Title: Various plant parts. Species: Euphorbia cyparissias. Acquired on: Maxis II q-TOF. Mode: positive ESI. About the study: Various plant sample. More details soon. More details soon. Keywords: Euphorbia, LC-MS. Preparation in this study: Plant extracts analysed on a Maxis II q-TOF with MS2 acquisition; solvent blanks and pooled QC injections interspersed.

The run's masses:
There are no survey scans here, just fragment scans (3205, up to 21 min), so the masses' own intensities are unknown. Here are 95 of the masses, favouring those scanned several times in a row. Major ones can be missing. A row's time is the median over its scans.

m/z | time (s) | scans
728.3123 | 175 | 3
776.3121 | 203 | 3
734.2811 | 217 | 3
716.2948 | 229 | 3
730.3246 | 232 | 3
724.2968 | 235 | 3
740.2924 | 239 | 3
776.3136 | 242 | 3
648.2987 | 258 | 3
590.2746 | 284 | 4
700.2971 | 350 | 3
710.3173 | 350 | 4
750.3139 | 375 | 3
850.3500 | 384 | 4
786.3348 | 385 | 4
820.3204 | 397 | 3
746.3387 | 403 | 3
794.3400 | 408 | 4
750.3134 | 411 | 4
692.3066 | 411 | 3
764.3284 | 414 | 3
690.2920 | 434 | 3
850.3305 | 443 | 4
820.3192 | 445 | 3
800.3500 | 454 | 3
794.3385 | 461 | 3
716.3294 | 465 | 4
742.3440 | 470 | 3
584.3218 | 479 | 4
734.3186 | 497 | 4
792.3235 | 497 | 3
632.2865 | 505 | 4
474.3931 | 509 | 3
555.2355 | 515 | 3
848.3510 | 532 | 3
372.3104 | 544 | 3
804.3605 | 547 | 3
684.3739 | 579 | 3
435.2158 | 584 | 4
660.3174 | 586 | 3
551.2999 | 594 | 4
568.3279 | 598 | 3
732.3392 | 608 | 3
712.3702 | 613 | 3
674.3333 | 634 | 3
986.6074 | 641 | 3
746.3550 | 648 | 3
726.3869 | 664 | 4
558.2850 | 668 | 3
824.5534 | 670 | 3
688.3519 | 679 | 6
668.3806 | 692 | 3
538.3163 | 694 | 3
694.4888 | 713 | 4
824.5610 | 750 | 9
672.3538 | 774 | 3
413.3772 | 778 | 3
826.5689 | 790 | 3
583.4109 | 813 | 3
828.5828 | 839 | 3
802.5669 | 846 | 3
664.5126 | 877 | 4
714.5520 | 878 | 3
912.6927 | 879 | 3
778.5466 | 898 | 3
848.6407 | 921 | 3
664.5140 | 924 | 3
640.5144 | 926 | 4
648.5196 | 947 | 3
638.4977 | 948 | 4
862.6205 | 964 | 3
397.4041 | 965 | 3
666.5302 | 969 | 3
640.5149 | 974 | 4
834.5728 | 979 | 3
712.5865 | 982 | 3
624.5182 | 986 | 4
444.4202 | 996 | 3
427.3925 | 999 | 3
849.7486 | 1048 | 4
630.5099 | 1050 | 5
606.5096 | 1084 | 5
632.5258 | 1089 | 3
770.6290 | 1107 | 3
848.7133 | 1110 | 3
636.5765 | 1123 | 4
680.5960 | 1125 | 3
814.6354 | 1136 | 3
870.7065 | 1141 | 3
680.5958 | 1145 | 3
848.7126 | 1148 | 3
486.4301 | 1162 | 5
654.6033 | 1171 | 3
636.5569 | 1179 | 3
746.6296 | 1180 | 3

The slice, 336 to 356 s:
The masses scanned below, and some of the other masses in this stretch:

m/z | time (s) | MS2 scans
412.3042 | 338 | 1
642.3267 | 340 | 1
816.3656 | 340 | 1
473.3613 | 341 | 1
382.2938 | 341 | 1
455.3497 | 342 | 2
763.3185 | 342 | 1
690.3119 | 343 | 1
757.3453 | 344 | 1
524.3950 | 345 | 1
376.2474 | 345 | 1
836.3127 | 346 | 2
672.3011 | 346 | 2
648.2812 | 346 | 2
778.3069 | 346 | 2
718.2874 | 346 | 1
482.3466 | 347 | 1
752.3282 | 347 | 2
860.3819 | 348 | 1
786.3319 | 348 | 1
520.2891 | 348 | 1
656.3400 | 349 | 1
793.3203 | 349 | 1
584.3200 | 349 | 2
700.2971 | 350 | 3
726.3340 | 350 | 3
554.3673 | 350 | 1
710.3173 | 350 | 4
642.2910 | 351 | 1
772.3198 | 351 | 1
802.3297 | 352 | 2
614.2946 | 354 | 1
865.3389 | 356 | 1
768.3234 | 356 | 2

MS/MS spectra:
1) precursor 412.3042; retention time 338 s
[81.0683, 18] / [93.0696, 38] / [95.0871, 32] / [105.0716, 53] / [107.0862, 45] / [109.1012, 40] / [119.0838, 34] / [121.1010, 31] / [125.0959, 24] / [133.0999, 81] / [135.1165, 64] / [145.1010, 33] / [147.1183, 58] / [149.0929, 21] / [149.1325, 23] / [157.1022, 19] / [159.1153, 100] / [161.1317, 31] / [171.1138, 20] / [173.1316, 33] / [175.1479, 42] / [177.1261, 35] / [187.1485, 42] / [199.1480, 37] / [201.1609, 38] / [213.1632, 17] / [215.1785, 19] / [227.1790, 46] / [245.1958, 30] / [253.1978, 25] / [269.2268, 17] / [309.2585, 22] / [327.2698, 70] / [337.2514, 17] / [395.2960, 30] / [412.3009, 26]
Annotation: Best ion formula, uncertain: C23H42NO5+.

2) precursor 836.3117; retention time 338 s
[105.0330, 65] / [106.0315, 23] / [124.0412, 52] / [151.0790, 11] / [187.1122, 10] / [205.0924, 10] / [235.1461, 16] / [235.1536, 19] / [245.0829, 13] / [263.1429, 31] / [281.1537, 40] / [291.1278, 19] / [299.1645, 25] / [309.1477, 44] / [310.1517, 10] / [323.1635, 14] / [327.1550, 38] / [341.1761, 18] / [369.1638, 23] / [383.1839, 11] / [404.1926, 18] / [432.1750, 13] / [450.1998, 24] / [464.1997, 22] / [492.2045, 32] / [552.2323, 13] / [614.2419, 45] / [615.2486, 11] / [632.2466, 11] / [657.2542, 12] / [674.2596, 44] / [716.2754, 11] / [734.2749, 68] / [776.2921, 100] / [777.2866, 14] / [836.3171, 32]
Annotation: Mass differences fit C2H4O2 to 776.2921, C6H10O5 to 674.2596. No confident formula. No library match.

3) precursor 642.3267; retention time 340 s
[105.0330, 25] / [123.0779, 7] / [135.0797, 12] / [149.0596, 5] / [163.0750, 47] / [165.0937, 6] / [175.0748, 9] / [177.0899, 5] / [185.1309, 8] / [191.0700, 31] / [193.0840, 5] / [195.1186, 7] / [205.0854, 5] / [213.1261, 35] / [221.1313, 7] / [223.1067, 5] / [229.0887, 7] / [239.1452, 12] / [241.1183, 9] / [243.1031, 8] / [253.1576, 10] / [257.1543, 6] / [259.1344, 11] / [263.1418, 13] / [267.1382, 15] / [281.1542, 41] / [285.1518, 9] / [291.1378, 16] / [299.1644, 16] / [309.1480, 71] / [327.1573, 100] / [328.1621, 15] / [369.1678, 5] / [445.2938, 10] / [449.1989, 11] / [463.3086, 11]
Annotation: Likely formula C35H44O10 ([M+NH4]+, ion C35H48NO10+). (p = 0.96). Class: Prenol lipids.
Fragment ions: 449.1989: C27H29O6+ loss of C8H19NO4; 445.2938: C27H41O5+ loss of C8H7NO5; 369.1678: C22H25O5+; 327.1573: C20H23O4+; 309.1480: C20H21O3+; 299.1644: C19H23O3+; 291.1378: C20H19O2+; 281.1542: C19H21O2+; 267.1382: C18H19O2+; 263.1418: C19H19O+; 259.1344: C16H19O3+; 257.1543: C17H21O2+; 253.1576: C18H21O+; 243.1031: C15H15O3+; 221.1313: C17H17+; 213.1261: C15H17O+; 205.0854: C12H13O3+; 191.0700: C11H11O3+; 177.0899: C11H13O2+; 175.0748: C11H11O2+; 163.0750: C10H11O2+; 149.0596: C9H9O2+; 135.0797: C9H11O+; 105.0330: C7H5O+

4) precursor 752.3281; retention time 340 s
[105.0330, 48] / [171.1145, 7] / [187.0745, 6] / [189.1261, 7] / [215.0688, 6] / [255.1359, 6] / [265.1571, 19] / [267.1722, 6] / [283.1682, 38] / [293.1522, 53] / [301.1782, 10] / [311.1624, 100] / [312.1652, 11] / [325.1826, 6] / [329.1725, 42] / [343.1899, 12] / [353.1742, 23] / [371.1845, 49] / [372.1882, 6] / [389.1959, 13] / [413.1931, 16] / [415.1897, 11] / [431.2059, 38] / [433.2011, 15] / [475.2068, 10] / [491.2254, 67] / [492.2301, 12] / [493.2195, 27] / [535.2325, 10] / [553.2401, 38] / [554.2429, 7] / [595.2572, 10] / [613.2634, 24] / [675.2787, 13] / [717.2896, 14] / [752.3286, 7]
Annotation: Likely formula C40H46O13 ([M+NH4]+, ion C40H50NO13+). (p = 0.97).
Fragment ions: 752.3286: C40H50NO13+ precursor; 717.2896: C40H45O12+ loss of H2O + NH3; 675.2787: C38H43O11+ loss of C2H7NO2; 613.2634: C33H41O11+ loss of C7H9NO2; 595.2572: C33H39O10+ loss of C7H11NO3; 553.2401: C31H37O9+ loss of C9H13NO4; 535.2325: C31H35O8+; 493.2195: C29H33O7+; 491.2254: C26H35O9+; 475.2068: C21H33NO11+•; 433.2011: C27H29O5+; 431.2059: C24H31O7+; 415.1897: C27H27O4+; 389.1959: C22H29O6+; 371.1845: C22H27O5+; 353.1742: C22H25O4+; 343.1899: C21H27O4+; 329.1725: C20H25O4+; 311.1624: C20H23O3+; 301.1782: C19H25O3+; 293.1522: C20H21O2+; 283.1682: C19H23O2+; 267.1722: C19H23O+; 265.1571: C19H21O+; 215.0688: C13H11O3+; 189.1261: C13H17O+; 187.0745: C12H11O2+; 105.0330: C7H5O+

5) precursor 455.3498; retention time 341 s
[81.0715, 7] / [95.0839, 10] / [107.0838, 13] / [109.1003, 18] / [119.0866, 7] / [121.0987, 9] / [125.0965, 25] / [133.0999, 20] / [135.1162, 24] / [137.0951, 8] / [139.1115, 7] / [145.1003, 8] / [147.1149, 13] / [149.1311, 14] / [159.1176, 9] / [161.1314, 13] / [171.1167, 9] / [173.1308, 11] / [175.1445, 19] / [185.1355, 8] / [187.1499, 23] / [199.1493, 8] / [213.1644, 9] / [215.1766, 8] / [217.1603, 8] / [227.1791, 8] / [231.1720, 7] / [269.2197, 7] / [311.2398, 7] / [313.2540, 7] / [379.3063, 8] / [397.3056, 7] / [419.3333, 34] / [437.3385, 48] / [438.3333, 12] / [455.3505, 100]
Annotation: Ion formula C30H47O3+; adduct and structure open. (p = 0.98).
Fragment ions: 455.3505: C30H47O3+ precursor; 437.3385: C30H45O2+ loss of H2O; 419.3333: C30H43O+ loss of 2 H2O; 313.2540: C22H33O+ loss of C8H14O2; 227.1791: C17H23+; 217.1603: C15H21O+; 213.1644: C16H21+; 199.1493: C15H19+; 171.1167: C13H15+; 161.1314: C12H17+; 159.1176: C12H15+; 145.1003: C11H13+; 139.1115: C9H15O+; 137.0951: C9H13O+; 135.1162: C10H15+; 133.0999: C10H13+; 125.0965: C8H13O+; 119.0866: C9H11+; 109.1003: C8H13+

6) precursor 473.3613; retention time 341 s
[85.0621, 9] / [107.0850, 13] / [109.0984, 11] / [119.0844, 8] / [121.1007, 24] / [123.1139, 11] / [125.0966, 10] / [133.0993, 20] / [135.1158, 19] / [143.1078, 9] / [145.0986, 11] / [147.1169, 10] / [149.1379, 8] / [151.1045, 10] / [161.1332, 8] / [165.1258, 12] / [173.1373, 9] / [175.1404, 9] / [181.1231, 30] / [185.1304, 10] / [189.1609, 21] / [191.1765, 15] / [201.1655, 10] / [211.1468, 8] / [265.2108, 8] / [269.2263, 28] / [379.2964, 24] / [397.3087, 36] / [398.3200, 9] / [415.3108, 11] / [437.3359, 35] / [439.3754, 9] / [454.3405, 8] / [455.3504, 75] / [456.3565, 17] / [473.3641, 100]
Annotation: Best ion formula, uncertain: C30H49O4+. This scan alone may not settle the call. (p = 0.82).
Fragment ions: 473.3641: C30H49O4+ precursor; 455.3504: C30H47O3+ loss of H2O; 454.3405: C30H46O3+•; 398.3200: C27H42O2+•; 397.3087: C27H41O2+ loss of C3H8O2; 269.2263: C20H29+; 211.1468: C16H19+; 181.1231: C11H17O2+; 161.1332: C12H17+; 147.1169: C11H15+; 143.1078: C8H15O2+; 135.1158: C10H15+; 125.0966: C8H13O+; 121.1007: C9H13+; 119.0844: C9H11+; 107.0850: C8H11+
Candidates for C30H48O4 [M+H]+, with the chance of each: 0.11 Triptotriterpenic acid A, CC1(C(=O)O)CC(O)C2(C)CCC3(C)C(=CCC4C5(C)CCC(O)C(C)(C)C5CCC43C)C2C1; 0.89 none of these

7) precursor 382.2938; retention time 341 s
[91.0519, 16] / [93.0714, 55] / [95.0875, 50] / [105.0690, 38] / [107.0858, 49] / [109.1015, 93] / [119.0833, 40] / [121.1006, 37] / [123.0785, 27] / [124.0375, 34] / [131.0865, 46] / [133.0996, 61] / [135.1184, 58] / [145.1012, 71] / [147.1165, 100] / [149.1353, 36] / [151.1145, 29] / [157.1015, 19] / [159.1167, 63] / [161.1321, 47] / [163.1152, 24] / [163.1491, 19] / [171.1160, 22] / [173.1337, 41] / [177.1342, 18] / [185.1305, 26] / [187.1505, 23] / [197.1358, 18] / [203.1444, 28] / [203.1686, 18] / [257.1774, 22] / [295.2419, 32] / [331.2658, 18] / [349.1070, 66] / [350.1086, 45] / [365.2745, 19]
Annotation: Likely formula C22H36O4 ([M+NH4]+, ion C22H40NO4+).

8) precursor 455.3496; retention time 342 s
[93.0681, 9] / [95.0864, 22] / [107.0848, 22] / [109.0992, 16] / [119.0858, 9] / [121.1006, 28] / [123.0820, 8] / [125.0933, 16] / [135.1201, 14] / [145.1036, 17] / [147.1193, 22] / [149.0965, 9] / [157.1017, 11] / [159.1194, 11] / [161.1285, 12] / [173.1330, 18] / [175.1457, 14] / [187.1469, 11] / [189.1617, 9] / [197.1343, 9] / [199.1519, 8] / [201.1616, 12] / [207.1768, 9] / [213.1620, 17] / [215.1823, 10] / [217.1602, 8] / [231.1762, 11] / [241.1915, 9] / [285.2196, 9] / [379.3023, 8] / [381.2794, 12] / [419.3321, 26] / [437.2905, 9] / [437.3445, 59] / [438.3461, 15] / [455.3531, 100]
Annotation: Ion formula C30H47O3+; adduct and structure open.

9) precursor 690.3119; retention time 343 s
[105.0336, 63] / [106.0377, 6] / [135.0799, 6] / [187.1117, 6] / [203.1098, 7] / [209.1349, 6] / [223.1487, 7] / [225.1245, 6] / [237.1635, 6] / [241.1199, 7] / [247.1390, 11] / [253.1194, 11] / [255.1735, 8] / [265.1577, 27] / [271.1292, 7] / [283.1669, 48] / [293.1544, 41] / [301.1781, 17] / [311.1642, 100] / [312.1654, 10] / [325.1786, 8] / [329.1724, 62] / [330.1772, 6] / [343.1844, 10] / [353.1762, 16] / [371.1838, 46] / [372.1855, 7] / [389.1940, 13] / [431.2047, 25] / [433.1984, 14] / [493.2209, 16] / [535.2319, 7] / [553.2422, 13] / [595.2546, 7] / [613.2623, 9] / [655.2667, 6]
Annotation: Likely formula C35H44O13 ([M+NH4]+, ion C35H48NO13+). (p = 0.97).
Fragment ions: 613.2623: C33H41O11+ loss of C2H7NO2; 595.2546: C33H39O10+; 553.2422: C31H37O9+ loss of C4H11NO4; 493.2209: C29H33O7+ loss of C6H15NO6; 433.1984: C27H29O5+; 431.2047: C24H31O7+; 389.1940: C22H29O6+; 371.1838: C22H27O5+; 353.1762: C22H25O4+; 329.1724: C20H25O4+; 325.1786: C21H25O3+; 311.1642: C20H23O3+; 301.1781: C19H25O3+; 293.1544: C20H21O2+; 265.1577: C19H21O+; 255.1735: C18H23O+; 237.1635: C18H21+; 223.1487: C17H19+; 187.1117: C13H15O+; 135.0799: C9H11O+; 105.0336: C7H5O+

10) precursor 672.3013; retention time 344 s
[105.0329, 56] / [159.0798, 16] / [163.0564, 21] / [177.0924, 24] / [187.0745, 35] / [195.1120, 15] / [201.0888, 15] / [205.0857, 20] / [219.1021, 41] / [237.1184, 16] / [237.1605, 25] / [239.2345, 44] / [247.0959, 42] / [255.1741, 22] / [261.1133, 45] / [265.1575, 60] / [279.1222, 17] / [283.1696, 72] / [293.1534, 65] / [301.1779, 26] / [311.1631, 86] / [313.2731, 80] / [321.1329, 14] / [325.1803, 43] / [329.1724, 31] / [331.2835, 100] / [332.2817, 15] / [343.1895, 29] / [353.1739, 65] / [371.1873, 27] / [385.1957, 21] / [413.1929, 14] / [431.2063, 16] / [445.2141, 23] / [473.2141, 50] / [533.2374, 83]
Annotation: Ion formula C35H46NO12+; adduct and structure open. (p = 1.00). Class: Prenol lipids.
Fragment ions: 533.2374: C28H37O10+ loss of C7H9NO2; 473.2141: C26H33O8+ loss of C9H13NO4; 445.2141: C32H29O2+; 431.2063: C24H31O7+; 413.1929: C24H29O6+; 371.1873: C22H27O5+; 353.1739: C22H25O4+; 343.1895: C21H27O4+; 329.1724: C20H25O4+; 325.1803: C21H25O3+; 321.1329: C17H21O6+; 313.2731: C19H37O3+; 311.1631: C20H23O3+; 301.1779: C19H25O3+; 293.1534: C20H21O2+; 283.1696: C19H23O2+; 279.1222: C15H19O5+; 265.1575: C19H21O+; 261.1133: C15H17O4+; 255.1741: C18H23O+; 247.0959: C14H15O4+; 219.1021: C13H15O3+; 205.0857: C12H13O3+; 187.0745: C12H11O2+; 177.0924: C11H13O2+; 159.0798: C11H11O+; 105.0329: C7H5O+

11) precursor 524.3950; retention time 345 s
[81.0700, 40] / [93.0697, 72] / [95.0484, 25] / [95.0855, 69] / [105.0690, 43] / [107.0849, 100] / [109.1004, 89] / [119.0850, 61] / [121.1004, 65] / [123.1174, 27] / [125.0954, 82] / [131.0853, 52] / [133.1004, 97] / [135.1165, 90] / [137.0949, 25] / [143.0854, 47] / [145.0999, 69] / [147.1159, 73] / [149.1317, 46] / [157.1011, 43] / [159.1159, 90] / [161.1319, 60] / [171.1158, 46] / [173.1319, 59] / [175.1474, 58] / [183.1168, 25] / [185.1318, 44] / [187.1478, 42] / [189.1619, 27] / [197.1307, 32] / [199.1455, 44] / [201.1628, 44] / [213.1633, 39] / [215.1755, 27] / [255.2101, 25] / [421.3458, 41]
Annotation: Likely formula C30H50O6 ([M+NH4]+, ion C30H54NO6+). (p = 0.87).
Fragment ions: 255.2101: C19H27+; 213.1633: C16H21+; 201.1628: C15H21+; 187.1478: C14H19+; 185.1318: C14H17+; 183.1168: C14H15+; 175.1474: C13H19+; 173.1319: C13H17+; 171.1158: C13H15+; 161.1319: C12H17+; 159.1159: C12H15+; 157.1011: C12H13+; 149.1317: C11H17+; 147.1159: C11H15+; 143.0854: C11H11+; 137.0949: C9H13O+; 135.1165: C10H15+; 133.1004: C10H13+; 131.0853: C10H11+; 125.0954: C8H13O+; 123.1174: C9H15+; 121.1004: C9H13+; 119.0850: C9H11+; 109.1004: C8H13+; 107.0849: C8H11+; 105.0690: C8H9+; 95.0855: C7H11+; 95.0484: C6H7O+; 93.0697: C7H9+; 81.0700: C6H9+

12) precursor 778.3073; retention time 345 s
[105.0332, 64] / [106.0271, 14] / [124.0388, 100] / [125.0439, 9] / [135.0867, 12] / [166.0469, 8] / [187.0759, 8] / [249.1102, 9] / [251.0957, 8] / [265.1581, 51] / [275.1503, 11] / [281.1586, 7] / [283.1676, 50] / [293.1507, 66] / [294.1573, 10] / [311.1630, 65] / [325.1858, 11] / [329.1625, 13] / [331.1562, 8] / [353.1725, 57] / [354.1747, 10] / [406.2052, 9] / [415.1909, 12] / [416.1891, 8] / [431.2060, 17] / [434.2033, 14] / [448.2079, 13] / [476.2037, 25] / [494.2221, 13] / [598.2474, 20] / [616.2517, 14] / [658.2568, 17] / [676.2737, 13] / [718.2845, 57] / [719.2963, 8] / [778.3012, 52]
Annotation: Likely formula C41H47NO14 ([M+H]+, ion C41H48NO14+). (p = 0.92).
Fragment ions: 778.3012: C41H48NO14+ precursor; 718.2845: C39H44NO12+ loss of C2H4O2; 676.2737: C37H42NO11+ loss of C4H6O3; 658.2568: C34H42O13+•; 616.2517: C35H38NO9+ loss of C6H10O5; 494.2221: C21H36NO12+; 448.2079: C24H32O8+•; 434.2033: C19H32NO10+; 431.2060: C24H31O7+; 415.1909: C27H27O4+; 406.2052: C18H32NO9+; 353.1725: C22H25O4+; 329.1625: C19H23NO4+•; 325.1858: C14H29O8+; 311.1630: C20H23O3+; 283.1676: C19H23O2+; 281.1586: C12H25O7+; 275.1503: C13H23O6+; 265.1581: C19H21O+; 249.1102: C14H17O4+; 187.0759: C12H11O2+; 124.0388: C6H6NO2+; 105.0332: C7H5O+
Candidates for C41H47NO14 [M+H]+, with the chance of each: 0.10 Kansuinin e, C=C1C(OC(C)=O)C(OC(=O)c2ccccc2)C(OC(=O)c2cccnc2)C(C)(C)C2OC2C(C)C(=O)C2(OC(C)=O)CC(C)C(OC(C)=O)C2C1OC(C)=O; 0.90 none of these

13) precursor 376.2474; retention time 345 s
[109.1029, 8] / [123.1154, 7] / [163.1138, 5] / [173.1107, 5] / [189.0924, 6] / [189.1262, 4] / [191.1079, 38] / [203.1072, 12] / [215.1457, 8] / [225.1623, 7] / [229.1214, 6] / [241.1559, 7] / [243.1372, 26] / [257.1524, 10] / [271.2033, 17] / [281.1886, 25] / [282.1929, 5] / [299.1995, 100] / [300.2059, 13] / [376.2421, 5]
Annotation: Likely formula C22H30O4 ([M+NH4]+, ion C22H34NO4+). (p = 0.97). Class: Prenol lipids.
Fragment ions: 299.1995: C20H27O2+ loss of C2H7NO2; 281.1886: C20H25O+; 257.1524: C17H21O2+ loss of C5H13NO2; 243.1372: C16H19O2+ loss of C6H15NO2; 229.1214: C15H17O2+ loss of C7H17NO2; 225.1623: C17H21+ loss of C5H13NO4; 203.1072: C13H15O2+ loss of C9H19NO2; 191.1079: C12H15O2+ loss of C10H19NO2; 189.1262: C13H17O+ loss of C9H17NO3; 189.0924: C12H13O2+ loss of C10H21NO2

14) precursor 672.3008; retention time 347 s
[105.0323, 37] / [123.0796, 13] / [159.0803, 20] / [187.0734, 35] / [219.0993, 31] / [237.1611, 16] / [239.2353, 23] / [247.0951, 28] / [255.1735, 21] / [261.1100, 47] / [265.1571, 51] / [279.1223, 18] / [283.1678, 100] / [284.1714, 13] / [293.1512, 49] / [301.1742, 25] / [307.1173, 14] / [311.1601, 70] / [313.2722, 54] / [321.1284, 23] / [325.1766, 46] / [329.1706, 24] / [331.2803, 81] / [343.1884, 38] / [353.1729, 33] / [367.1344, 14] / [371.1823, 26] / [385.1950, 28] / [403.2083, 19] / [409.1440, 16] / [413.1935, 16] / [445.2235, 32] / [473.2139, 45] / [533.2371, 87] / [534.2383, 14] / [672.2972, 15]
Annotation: Ion formula C35H46NO12+; adduct and structure open. (p = 1.00). Class: Prenol lipids.
Fragment ions: 672.2972: C35H46NO12+ precursor; 533.2371: C28H37O10+ loss of C7H9NO2; 473.2139: C26H33O8+ loss of C9H13NO4; 445.2235: C25H33O7+; 413.1935: C24H29O6+; 403.2083: C23H31O6+; 367.1344: C25H19O3+; 353.1729: C22H25O4+; 343.1884: C21H27O4+; 321.1284: C24H17O+; 313.2722: C19H37O3+; 307.1173: C16H19O6+; 283.1678: C19H23O2+; 279.1223: C15H19O5+; 265.1571: C19H21O+; 261.1100: C15H17O4+; 255.1735: C18H23O+; 247.0951: C14H15O4+; 239.2353: C16H31O+; 159.0803: C11H11O+; 123.0796: C8H11O+; 105.0323: C7H5O+

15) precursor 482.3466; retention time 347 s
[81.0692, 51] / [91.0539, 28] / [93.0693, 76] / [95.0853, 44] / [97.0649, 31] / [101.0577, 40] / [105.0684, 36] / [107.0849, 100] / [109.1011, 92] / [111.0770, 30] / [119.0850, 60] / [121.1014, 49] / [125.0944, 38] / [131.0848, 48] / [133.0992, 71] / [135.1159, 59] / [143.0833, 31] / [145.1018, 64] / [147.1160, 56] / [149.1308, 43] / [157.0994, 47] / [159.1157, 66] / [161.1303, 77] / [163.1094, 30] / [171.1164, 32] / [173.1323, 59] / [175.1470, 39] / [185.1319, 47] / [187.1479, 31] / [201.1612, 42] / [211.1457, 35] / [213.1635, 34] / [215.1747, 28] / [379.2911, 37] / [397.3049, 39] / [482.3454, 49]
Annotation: Ion formula C27H48NO6+; adduct and structure open. (p = 0.99).
Fragment ions: 482.3454: C27H48NO6+ precursor; 213.1635: C16H21+; 187.1479: C14H19+; 185.1319: C14H17+; 175.1470: C13H19+; 173.1323: C13H17+; 171.1164: C13H15+; 159.1157: C12H15+; 147.1160: C11H15+; 145.1018: C11H13+; 135.1159: C10H15+; 131.0848: C10H11+; 121.1014: C9H13+; 119.0850: C9H11+; 109.1011: C8H13+; 107.0849: C8H11+; 97.0649: C6H9O+; 95.0853: C7H11+; 93.0693: C7H9+; 91.0539: C7H7+; 81.0692: C6H9+

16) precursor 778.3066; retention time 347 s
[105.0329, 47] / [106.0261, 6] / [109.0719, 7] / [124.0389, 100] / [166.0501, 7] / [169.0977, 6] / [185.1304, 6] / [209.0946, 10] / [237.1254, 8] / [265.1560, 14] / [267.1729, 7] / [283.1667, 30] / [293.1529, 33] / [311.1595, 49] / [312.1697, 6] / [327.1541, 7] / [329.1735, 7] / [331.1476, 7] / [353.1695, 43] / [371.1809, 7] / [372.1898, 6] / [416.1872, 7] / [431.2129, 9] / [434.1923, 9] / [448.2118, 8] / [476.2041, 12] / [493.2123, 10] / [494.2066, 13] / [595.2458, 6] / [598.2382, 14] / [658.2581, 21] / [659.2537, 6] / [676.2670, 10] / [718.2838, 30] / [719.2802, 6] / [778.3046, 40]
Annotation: Likely formula C41H47NO14 ([M+H]+, ion C41H48NO14+). (p = 0.73).
Fragment ions: 778.3046: C41H48NO14+ precursor; 718.2838: C39H44NO12+ loss of C2H4O2; 658.2581: C34H42O13+•; 595.2458: C40H35O5+; 494.2066: C32H30O5+•; 448.2118: C27H30NO5+; 431.2129: C17H35O12+; 416.1872: C26H26NO4+; 371.1809: C29H23+; 331.1476: C26H19+; 329.1735: C20H25O4+; 293.1529: C20H21O2+; 267.1729: C19H23O+; 209.0946: C15H13O+; 166.0501: C8H8NO3+; 124.0389: C6H6NO2+; 105.0329: C7H5O+
Candidates for C41H47NO14 [M+H]+, with the chance of each: 0.14 Kansuinin e, C=C1C(OC(C)=O)C(OC(=O)c2ccccc2)C(OC(=O)c2cccnc2)C(C)(C)C2OC2C(C)C(=O)C2(OC(C)=O)CC(C)C(OC(C)=O)C2C1OC(C)=O; 0.86 none of these

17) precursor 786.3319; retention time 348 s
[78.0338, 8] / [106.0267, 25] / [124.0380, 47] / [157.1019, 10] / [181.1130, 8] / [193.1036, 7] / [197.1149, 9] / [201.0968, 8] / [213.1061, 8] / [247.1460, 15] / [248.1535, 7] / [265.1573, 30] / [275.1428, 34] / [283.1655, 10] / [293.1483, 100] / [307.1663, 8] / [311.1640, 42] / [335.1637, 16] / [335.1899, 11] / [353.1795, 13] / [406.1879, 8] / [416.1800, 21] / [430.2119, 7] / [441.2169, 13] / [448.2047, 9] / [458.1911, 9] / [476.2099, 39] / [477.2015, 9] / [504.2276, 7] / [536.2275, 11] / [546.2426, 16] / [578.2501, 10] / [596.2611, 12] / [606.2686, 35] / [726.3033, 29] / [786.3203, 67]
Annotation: Best ion formula, uncertain: C40H52NO15+. (p = 0.63).
Fragment ions: 606.2686: C34H40NO9+ loss of C6H12O6; 596.2611: C33H40O10+•; 546.2426: C21H40NO15+; 536.2275: C30H34NO8+; 504.2276: C19H38NO14+; 448.2047: C16H34NO13+; 406.1879: C21H28NO7+; 353.1795: C15H29O9+; 335.1899: C22H25NO2+•; 335.1637: C22H23O3+; 311.1640: C20H23O3+; 275.1428: C20H19O+; 265.1573: C19H21O+; 157.1019: C12H13+; 78.0338: C5H4N+
Candidates for C40H51NO15 [M+H]+, with the chance of each: 0.38 Euphodendrophane F, (rel)-, CC(=O)OCC1=CC2C(OC(C)=O)C(C)(OC(C)=O)CC2(OC(C)=O)C(=O)C(C)C=CC(C)(C)C(OC(=O)c2cccnc2)C(OC(C)=O)C1OC(=O)C(C)C; 0.62 none of these

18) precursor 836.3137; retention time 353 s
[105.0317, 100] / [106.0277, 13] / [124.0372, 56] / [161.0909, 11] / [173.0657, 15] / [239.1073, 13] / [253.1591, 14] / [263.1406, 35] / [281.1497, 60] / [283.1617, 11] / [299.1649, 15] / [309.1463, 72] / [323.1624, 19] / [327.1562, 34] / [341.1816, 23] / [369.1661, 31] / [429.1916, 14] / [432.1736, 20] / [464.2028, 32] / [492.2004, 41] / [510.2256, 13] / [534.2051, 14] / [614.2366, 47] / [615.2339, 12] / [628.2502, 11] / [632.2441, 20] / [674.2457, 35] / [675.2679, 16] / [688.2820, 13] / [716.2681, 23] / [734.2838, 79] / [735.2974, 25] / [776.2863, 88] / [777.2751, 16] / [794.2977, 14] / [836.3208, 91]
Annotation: Small ions: 161.0909 C6H13N2O3+. No confident formula. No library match.

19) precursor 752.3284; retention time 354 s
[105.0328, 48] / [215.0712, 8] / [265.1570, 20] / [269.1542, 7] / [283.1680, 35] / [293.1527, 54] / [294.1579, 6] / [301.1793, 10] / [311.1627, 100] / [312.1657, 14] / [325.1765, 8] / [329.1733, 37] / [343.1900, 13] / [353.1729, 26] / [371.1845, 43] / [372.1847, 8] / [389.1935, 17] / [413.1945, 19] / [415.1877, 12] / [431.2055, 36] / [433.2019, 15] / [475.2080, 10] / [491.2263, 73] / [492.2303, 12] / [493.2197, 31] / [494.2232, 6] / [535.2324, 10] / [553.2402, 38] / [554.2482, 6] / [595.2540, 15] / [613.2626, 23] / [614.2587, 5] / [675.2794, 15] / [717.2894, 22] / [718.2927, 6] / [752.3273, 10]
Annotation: Likely formula C40H46O13 ([M+NH4]+, ion C40H50NO13+). (p = 0.97).
Fragment ions: 752.3273: C40H50NO13+ precursor; 717.2894: C40H45O12+ loss of H2O + NH3; 675.2794: C38H43O11+ loss of C2H7NO2; 614.2587: C32H40NO11+ loss of C8H10O2; 613.2626: C33H41O11+ loss of C7H9NO2; 595.2540: C33H39O10+ loss of C7H11NO3; 553.2402: C31H37O9+ loss of C9H13NO4; 535.2324: C31H35O8+; 493.2197: C29H33O7+; 491.2263: C26H35O9+; 475.2080: C29H31O6+; 433.2019: C27H29O5+; 431.2055: C24H31O7+; 415.1877: C27H27O4+; 413.1945: C24H29O6+; 389.1935: C22H29O6+; 372.1847: C14H30NO10+; 371.1845: C22H27O5+; 353.1729: C22H25O4+; 343.1900: C21H27O4+; 329.1733: C20H25O4+; 311.1627: C20H23O3+; 301.1793: C19H25O3+; 293.1527: C20H21O2+; 283.1680: C19H23O2+; 269.1542: C18H21O2+; 265.1570: C19H21O+; 215.0712: C13H11O3+; 105.0328: C7H5O+

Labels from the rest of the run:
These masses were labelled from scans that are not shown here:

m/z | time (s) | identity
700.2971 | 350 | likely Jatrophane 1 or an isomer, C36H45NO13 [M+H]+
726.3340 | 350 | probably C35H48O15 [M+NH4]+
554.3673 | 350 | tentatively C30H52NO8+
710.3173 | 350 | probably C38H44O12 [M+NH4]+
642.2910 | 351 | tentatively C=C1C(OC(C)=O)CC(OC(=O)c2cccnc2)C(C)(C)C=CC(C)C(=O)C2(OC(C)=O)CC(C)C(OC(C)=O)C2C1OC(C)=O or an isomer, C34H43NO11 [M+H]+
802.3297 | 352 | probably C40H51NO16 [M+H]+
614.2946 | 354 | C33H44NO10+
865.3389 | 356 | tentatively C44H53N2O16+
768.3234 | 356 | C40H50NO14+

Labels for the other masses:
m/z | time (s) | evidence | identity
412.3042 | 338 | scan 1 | tentatively C23H42NO5+
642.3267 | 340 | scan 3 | probably C35H44O10 [M+NH4]+
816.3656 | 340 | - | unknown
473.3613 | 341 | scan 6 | tentatively C30H49O4+
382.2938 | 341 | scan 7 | probably C22H36O4 [M+NH4]+
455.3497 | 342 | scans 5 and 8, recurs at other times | C30H47O3+ (perhaps background, or a peak's tail)
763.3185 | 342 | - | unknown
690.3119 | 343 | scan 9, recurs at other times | probably C35H44O13 [M+NH4]+ (perhaps background, or a peak's tail)
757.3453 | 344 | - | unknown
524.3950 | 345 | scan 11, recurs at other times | probably C30H50O6 [M+NH4]+ (perhaps background, or a peak's tail)
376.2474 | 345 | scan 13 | probably C22H30O4 [M+NH4]+
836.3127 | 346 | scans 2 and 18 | unknown
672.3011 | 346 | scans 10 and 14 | C35H46NO12+
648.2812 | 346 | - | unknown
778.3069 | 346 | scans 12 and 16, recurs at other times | probably C41H47NO14 [M+H]+ (perhaps background, or a peak's tail)
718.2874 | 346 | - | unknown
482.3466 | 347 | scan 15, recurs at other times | C27H48NO6+ (perhaps background, or a peak's tail)
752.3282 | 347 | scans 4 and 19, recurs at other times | probably C40H46O13 [M+NH4]+ (perhaps background, or a peak's tail)
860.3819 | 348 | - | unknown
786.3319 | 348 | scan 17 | tentatively C40H52NO15+
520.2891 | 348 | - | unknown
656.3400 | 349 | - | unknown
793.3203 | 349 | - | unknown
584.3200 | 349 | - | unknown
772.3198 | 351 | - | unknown